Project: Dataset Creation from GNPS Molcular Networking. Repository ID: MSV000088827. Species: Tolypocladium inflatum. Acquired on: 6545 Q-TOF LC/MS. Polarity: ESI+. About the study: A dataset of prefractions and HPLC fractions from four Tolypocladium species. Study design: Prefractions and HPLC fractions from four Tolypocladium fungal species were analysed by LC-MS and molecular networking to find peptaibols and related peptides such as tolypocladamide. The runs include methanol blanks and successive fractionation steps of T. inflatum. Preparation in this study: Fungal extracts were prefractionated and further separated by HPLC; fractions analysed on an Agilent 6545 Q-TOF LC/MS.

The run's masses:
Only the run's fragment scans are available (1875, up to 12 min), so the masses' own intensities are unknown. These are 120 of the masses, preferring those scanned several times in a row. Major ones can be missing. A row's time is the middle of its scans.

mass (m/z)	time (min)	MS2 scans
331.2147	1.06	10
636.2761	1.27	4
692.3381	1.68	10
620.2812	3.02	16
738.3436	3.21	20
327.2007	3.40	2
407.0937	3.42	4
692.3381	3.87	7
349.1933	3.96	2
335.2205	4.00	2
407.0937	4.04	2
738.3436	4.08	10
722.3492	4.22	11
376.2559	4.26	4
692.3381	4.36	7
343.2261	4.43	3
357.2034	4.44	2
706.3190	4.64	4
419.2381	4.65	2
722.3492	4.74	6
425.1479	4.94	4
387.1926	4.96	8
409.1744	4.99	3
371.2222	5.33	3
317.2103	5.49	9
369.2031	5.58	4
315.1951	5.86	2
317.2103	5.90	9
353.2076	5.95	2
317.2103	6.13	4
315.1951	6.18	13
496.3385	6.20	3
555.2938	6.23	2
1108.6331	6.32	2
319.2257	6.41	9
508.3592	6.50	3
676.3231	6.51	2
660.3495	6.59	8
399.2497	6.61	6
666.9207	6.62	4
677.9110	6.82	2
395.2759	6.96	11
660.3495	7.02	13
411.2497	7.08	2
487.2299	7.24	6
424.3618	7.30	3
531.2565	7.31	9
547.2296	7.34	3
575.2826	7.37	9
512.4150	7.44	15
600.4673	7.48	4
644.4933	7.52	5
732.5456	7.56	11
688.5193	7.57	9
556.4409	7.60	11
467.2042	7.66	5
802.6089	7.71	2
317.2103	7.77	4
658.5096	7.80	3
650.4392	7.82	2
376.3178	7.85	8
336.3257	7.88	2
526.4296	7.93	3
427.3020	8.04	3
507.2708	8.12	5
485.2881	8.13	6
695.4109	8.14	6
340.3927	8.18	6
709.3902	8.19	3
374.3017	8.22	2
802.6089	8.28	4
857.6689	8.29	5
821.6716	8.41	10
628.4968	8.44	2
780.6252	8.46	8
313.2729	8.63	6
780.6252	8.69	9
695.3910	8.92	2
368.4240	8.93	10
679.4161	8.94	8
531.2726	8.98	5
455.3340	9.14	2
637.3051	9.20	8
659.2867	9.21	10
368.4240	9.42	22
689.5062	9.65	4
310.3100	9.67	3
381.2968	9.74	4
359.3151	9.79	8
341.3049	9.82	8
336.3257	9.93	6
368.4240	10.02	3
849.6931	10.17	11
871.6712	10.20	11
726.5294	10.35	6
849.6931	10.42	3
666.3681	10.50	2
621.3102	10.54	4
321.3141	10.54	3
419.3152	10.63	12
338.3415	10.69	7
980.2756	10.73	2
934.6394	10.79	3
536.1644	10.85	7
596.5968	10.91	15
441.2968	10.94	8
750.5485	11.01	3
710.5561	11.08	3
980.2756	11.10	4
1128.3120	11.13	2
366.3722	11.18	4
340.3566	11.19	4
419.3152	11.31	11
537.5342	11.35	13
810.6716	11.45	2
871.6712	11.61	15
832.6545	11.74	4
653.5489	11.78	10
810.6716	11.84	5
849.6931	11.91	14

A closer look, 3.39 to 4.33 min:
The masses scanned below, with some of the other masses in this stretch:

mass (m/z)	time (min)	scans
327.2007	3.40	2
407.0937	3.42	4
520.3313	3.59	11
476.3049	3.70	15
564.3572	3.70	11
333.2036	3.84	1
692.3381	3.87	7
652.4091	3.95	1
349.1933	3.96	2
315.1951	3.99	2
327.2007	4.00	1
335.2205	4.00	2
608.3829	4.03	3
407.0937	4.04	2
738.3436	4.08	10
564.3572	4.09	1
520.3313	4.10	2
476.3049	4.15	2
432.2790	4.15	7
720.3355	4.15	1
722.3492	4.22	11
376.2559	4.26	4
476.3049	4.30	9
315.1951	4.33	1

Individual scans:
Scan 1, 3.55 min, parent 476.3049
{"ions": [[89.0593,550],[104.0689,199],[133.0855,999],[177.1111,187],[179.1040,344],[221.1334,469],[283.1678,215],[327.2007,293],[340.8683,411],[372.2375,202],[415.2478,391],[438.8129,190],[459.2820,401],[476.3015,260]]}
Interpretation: Composition C20H46NO11+; not identified further.
Peak assignments: 476.3015: C20H46NO11+ precursor; 459.2820: C20H43O11+ (loss of NH3); 372.2375: C19H34NO6+; 327.2007: C14H31O8+ (loss of C6H15NO3); 221.1334: C17H17+; 177.1111: C8H17O4+; 133.0855: C6H13O3+; 89.0593: C4H9O2+

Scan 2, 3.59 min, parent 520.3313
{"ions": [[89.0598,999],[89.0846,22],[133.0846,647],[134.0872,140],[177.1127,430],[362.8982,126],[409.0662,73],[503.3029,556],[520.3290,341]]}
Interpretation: undecaethylene glycol, OCCOCCOCCOCCOCCOCCOCCOCCOCCOCCOCCO; C22H46O12, [M+NH4]+. No standard was run.
Ranked candidates for C22H46O12 [M+NH4]+: undecaethylene glycol, OCCOCCOCCOCCOCCOCCOCCOCCOCCOCCOCCO 93%; none of these 7%
Peak assignments: 520.3290: C22H50NO12+ precursor; 503.3029: C22H47O12+ (loss of NH3); 177.1127: C8H17O4+ (*CCOCCOCCOCCO); 89.0598: C4H9O2+ (*CCOCCO)

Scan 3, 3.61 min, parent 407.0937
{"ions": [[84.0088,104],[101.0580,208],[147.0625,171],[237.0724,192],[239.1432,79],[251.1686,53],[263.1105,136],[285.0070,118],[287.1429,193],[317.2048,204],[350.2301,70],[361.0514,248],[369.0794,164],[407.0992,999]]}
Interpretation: Losses from the precursor: C2H6O to 361.0514. By mass alone: 84.0088 C3H2NO2+.

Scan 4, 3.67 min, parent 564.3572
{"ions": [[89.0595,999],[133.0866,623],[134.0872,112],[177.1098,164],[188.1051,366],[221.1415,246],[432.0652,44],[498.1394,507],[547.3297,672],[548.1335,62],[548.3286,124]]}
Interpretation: Composition C24H54NO13+; not identified further.
Peak assignments: 548.3286: C23H50NO13+ (loss of CH4); 547.3297: C24H51O13+ (loss of NH3); 221.1415: C13H19NO2+•; 133.0866: C6H13O3+; 89.0595: C4H9O2+

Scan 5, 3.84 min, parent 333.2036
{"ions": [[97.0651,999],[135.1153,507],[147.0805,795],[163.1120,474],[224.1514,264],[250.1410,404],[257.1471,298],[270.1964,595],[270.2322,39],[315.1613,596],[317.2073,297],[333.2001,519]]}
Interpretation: By mass alone: 163.1120 C11H15O+, 97.0651 C6H9O+.

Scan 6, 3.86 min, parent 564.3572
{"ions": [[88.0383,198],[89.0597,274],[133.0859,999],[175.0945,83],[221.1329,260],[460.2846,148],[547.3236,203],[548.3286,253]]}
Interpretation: Composition C24H54NO13+; not identified further.
Peak assignments: 548.3286: C23H50NO13+ (loss of CH4); 221.1329: C17H17+; 133.0859: C6H13O3+; 89.0597: C4H9O2+

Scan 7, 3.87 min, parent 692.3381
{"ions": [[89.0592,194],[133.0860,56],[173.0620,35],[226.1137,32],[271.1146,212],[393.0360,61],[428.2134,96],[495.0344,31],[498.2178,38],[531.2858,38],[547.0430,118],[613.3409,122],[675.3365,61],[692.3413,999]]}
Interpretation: By mass alone: 133.0860 C6H13O3+, 89.0592 C4H9O2+. Often a marker: 133.0860 (polyethylene glycol unit), 89.0592 (polyethylene glycol unit); isomers are possible.

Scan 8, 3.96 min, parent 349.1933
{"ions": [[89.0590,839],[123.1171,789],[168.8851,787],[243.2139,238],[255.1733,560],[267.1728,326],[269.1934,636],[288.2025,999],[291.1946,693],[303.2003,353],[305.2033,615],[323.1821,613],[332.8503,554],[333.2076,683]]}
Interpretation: Losses from the precursor: CO2 to 305.2033. By mass alone: 123.1171 C9H15+, 89.0590 C4H9O2+. Often a marker: 89.0590 (polyethylene glycol unit); isomers are possible.

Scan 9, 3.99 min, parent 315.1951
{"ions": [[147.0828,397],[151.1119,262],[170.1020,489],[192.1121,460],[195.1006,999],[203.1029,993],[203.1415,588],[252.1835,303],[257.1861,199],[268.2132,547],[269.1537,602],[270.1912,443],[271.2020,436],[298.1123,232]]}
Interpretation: Best ion formula, uncertain: C20H27O3+. Some main peaks are unassigned, so the spectrum may be mixed.

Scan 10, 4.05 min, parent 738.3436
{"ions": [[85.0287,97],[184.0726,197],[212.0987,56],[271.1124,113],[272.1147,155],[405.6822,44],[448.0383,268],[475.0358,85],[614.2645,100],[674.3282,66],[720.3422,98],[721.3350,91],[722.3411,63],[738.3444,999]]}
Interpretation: Level 4: C40H44FN7O6 | [M+H]+.
Peak assignments: 738.3444: C40H45FN7O6+ precursor; 721.3350: C40H44FN7O5+•; 674.3282: C39H41FN7O3+ (loss of CH2O2 + H2O); 85.0287: C4H5O2+

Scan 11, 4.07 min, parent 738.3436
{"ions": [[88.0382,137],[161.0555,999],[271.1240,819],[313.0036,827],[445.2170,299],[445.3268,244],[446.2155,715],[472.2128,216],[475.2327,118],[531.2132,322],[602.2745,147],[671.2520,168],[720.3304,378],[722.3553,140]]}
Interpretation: Losses from the precursor: H2O to 720.3304. By mass alone: 88.0382 C3H6NO2+.

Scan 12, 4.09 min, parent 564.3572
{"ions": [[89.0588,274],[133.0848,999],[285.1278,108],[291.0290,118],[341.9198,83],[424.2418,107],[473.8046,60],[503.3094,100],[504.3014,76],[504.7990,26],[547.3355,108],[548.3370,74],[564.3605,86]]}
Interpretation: Tentatively dodecaethylene glycol, OCCOCCOCCOCCOCCOCCOCCOCCOCCOCCOCCOCCO or a related isomer (C24H50O13, [M+NH4]+).
Ranked candidates for C24H50O13 [M+NH4]+: dodecaethylene glycol, OCCOCCOCCOCCOCCOCCOCCOCCOCCOCCOCCOCCO 37%; none of these 63%
Peak assignments: 564.3605: C24H54NO13+ precursor; 504.3014: C21H46NO12+ (loss of C3H8O); 133.0848: C6H13O3+; 89.0588: C4H9O2+

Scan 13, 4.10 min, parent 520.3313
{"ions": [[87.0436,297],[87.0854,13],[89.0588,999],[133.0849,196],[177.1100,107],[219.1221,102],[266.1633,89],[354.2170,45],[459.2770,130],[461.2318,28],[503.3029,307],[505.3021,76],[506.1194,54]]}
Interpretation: undecaethylene glycol, OCCOCCOCCOCCOCCOCCOCCOCCOCCOCCOCCO; C22H46O12, [M+NH4]+. No standard was run.
Ranked candidates for C22H46O12 [M+NH4]+: undecaethylene glycol, OCCOCCOCCOCCOCCOCCOCCOCCOCCOCCOCCO 91%; none of these 9%
Peak assignments: 503.3029: C22H47O12+ (loss of NH3); 459.2770: C20H43O11+ (*OCCOCCOCCOCCOCCOCCOCCOCCOCCOCCO); 219.1221: C10H19O5+; 133.0849: C6H13O3+ (*CCOCCOCCO); 89.0588: C4H9O2+ (*CCOCCO); 87.0436: C4H7O2+

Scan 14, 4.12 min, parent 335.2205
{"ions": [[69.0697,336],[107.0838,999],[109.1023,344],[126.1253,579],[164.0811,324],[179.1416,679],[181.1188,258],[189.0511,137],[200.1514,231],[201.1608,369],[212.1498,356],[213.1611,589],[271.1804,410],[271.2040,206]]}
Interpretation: Best ion formula, uncertain: C20H31O4+. This scan alone may not settle the call. Some main peaks are unassigned, so the spectrum may be mixed.

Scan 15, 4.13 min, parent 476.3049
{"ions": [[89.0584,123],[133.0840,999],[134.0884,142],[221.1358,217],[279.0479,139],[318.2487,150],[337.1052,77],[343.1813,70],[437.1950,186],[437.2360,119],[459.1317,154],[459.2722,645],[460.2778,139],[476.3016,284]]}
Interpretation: Best ion formula, uncertain: C20H46NO11+. Some main peaks are unassigned, so the spectrum may be mixed.

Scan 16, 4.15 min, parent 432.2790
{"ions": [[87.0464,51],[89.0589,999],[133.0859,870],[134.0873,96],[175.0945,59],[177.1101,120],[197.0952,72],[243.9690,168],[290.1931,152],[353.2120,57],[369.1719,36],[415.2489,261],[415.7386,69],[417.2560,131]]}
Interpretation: Best ion formula, uncertain: C18H42NO10+. This scan alone may not settle the call.
Peak assignments: 197.0952: C14H13O+; 133.0859: C6H13O3+; 89.0589: C4H9O2+

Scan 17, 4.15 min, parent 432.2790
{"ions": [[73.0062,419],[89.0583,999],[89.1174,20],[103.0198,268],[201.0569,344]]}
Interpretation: Best ion formula, uncertain: C18H42NO10+. This scan alone may not settle the call.

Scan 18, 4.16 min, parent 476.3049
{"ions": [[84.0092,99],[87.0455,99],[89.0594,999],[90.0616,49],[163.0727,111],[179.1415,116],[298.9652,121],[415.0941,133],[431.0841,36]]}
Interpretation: [M+NH4]+ of C20H42O11, probably decaethylene glycol, OCCOCCOCCOCCOCCOCCOCCOCCOCCOCCO.
Ranked candidates for C20H42O11 [M+NH4]+: decaethylene glycol, OCCOCCOCCOCCOCCOCCOCCOCCOCCOCCO 83%; none of these 17%
Peak assignments: 89.0594: C4H9O2+ (*CCOCCO)

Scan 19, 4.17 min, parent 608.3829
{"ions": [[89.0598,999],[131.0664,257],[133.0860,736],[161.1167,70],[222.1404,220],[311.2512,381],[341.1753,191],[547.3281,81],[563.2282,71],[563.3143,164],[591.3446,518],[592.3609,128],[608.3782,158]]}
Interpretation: [M+NH4]+ of C26H54O14, probably HO-PEG13-OH, OCCOCCOCCOCCOCCOCCOCCOCCOCCOCCOCCOCCOCCO. Likely class: Organooxygen compounds.
Ranked candidates for C26H54O14 [M+NH4]+: HO-PEG13-OH, OCCOCCOCCOCCOCCOCCOCCOCCOCCOCCOCCOCCOCCO 87%; none of these 13%
Peak assignments: 608.3782: C26H58NO14+ precursor; 222.1404: C17H18+•; 161.1167: C8H17O3+; 133.0860: C6H13O3+ (*CCOCCOCCO); 89.0598: C4H9O2+ (*CCOCCO)

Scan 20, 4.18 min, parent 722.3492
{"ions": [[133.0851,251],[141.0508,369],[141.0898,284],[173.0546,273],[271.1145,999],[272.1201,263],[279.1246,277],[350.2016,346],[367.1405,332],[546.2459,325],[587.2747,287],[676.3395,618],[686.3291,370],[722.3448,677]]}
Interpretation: Losses from the precursor: 2 H2O to 686.3291. By mass alone: 173.0546 C6H9N2O4+.

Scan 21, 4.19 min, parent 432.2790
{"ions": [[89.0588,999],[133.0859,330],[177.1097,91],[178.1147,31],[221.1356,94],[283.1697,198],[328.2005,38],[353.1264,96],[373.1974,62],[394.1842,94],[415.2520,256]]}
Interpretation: Best ion formula, uncertain: C18H42NO10+. This scan alone may not settle the call.
Peak assignments: 415.2520: C18H39O10+ (loss of NH3); 133.0859: C6H13O3+; 89.0588: C4H9O2+

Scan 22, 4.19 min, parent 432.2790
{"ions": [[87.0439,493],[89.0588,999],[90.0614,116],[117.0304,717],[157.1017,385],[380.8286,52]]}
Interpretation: Best ion formula, uncertain: C18H42NO10+. This scan alone may not settle the call.
Peak assignments: 157.1017: C12H13+; 89.0588: C4H9O2+; 87.0439: C4H7O2+

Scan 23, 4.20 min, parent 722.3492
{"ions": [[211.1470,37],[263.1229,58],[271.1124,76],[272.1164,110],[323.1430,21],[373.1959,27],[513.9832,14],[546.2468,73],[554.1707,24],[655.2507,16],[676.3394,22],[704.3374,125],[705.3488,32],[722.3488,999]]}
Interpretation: Losses from the precursor: H2O to 704.3374. Candidate ion formulas, none certain: C35H52N3O13+ 0.22.

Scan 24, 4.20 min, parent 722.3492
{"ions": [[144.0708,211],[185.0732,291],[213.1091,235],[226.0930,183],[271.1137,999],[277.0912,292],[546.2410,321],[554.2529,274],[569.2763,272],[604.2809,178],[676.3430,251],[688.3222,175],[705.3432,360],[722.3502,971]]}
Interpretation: Losses from the precursor: CH2O2 to 676.3430.

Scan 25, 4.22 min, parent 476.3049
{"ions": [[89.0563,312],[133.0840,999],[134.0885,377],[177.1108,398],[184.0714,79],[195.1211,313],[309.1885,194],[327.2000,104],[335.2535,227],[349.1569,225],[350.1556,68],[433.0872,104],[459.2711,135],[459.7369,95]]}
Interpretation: Best ion formula, uncertain: C20H46NO11+. Some main peaks are unassigned, so the spectrum may be mixed.

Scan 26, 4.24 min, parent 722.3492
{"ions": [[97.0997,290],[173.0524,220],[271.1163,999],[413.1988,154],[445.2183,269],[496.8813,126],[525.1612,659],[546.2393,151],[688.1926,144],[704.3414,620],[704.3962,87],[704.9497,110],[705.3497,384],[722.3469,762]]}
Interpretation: Losses from the precursor: H2O to 704.3414. Candidate ion formulas, none certain: C35H52N3O13+ 0.16.

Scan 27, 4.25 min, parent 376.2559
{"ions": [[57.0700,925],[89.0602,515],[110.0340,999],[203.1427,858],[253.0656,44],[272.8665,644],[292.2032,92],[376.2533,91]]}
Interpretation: By mass alone: 110.0340 C4H4N3O+, 89.0602 C4H9O2+, 57.0700 C4H9+. Often a marker: 89.0602 (polyethylene glycol unit); isomers are possible. Candidate ion formulas, none certain: C16H34N5O5+ 0.12.

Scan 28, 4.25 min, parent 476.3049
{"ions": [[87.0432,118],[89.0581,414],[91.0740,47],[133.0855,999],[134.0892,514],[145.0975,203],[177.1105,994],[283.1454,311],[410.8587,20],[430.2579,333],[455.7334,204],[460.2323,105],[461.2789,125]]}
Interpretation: [M+NH4]+ of C20H42O11, probably decaethylene glycol, OCCOCCOCCOCCOCCOCCOCCOCCOCCOCCO.

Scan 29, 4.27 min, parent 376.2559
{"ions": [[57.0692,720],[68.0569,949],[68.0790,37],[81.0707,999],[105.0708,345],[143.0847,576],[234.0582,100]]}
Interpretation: By mass alone: 143.0847 C11H11+, 105.0708 C8H9+, 81.0707 C6H9+, 57.0692 C4H9+.

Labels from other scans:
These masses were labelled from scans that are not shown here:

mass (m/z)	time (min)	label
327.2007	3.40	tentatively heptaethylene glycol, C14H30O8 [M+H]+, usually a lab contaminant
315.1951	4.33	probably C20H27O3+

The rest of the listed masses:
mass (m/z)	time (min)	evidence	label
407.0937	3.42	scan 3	no label
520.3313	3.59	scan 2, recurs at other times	undecaethylene glycol, C22H46O12 [M+NH4]+, usually a lab contaminant (perhaps background, or a peak's tail)
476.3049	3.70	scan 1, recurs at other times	C20H46NO11+ (perhaps background, or a peak's tail)
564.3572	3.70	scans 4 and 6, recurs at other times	C24H54NO13+ (perhaps background, or a peak's tail)
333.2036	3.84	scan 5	no label
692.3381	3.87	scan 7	no label
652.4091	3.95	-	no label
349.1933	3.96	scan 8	no label
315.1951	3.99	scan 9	tentatively C20H27O3+ (the spectrum may be mixed)
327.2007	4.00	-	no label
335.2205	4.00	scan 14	tentatively C20H31O4+ (the spectrum may be mixed)
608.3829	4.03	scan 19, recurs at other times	likely HO-PEG13-OH, C26H54O14 [M+NH4]+, usually a lab contaminant (perhaps background, or a peak's tail)
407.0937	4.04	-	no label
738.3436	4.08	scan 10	probably C40H44FN7O6 [M+H]+
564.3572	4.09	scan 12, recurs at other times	tentatively dodecaethylene glycol or an isomer, C24H50O13 [M+NH4]+, usually a lab contaminant (perhaps background, or a peak's tail)
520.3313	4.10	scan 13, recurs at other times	undecaethylene glycol, C22H46O12 [M+NH4]+, usually a lab contaminant (perhaps background, or a peak's tail)
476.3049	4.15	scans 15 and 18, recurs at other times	likely decaethylene glycol, C20H42O11 [M+NH4]+, usually a lab contaminant (perhaps background, or a peak's tail)
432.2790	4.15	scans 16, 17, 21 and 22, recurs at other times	tentatively C18H42NO10+ (perhaps background, or a peak's tail)
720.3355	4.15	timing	probably [M+H-H2O]+ of the molecule that gives 738.3436 (C40H44FN7O6)
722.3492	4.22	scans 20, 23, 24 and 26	no label
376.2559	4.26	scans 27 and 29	no label
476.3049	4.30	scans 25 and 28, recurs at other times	likely decaethylene glycol, C20H42O11 [M+NH4]+, usually a lab contaminant (perhaps background, or a peak's tail)

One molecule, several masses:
- At 4.08 min, 2 masses probably come from one molecule, C40H44FN7O6: 738.3436 [M+H]+ and 720.3355 [M+H-H2O]+.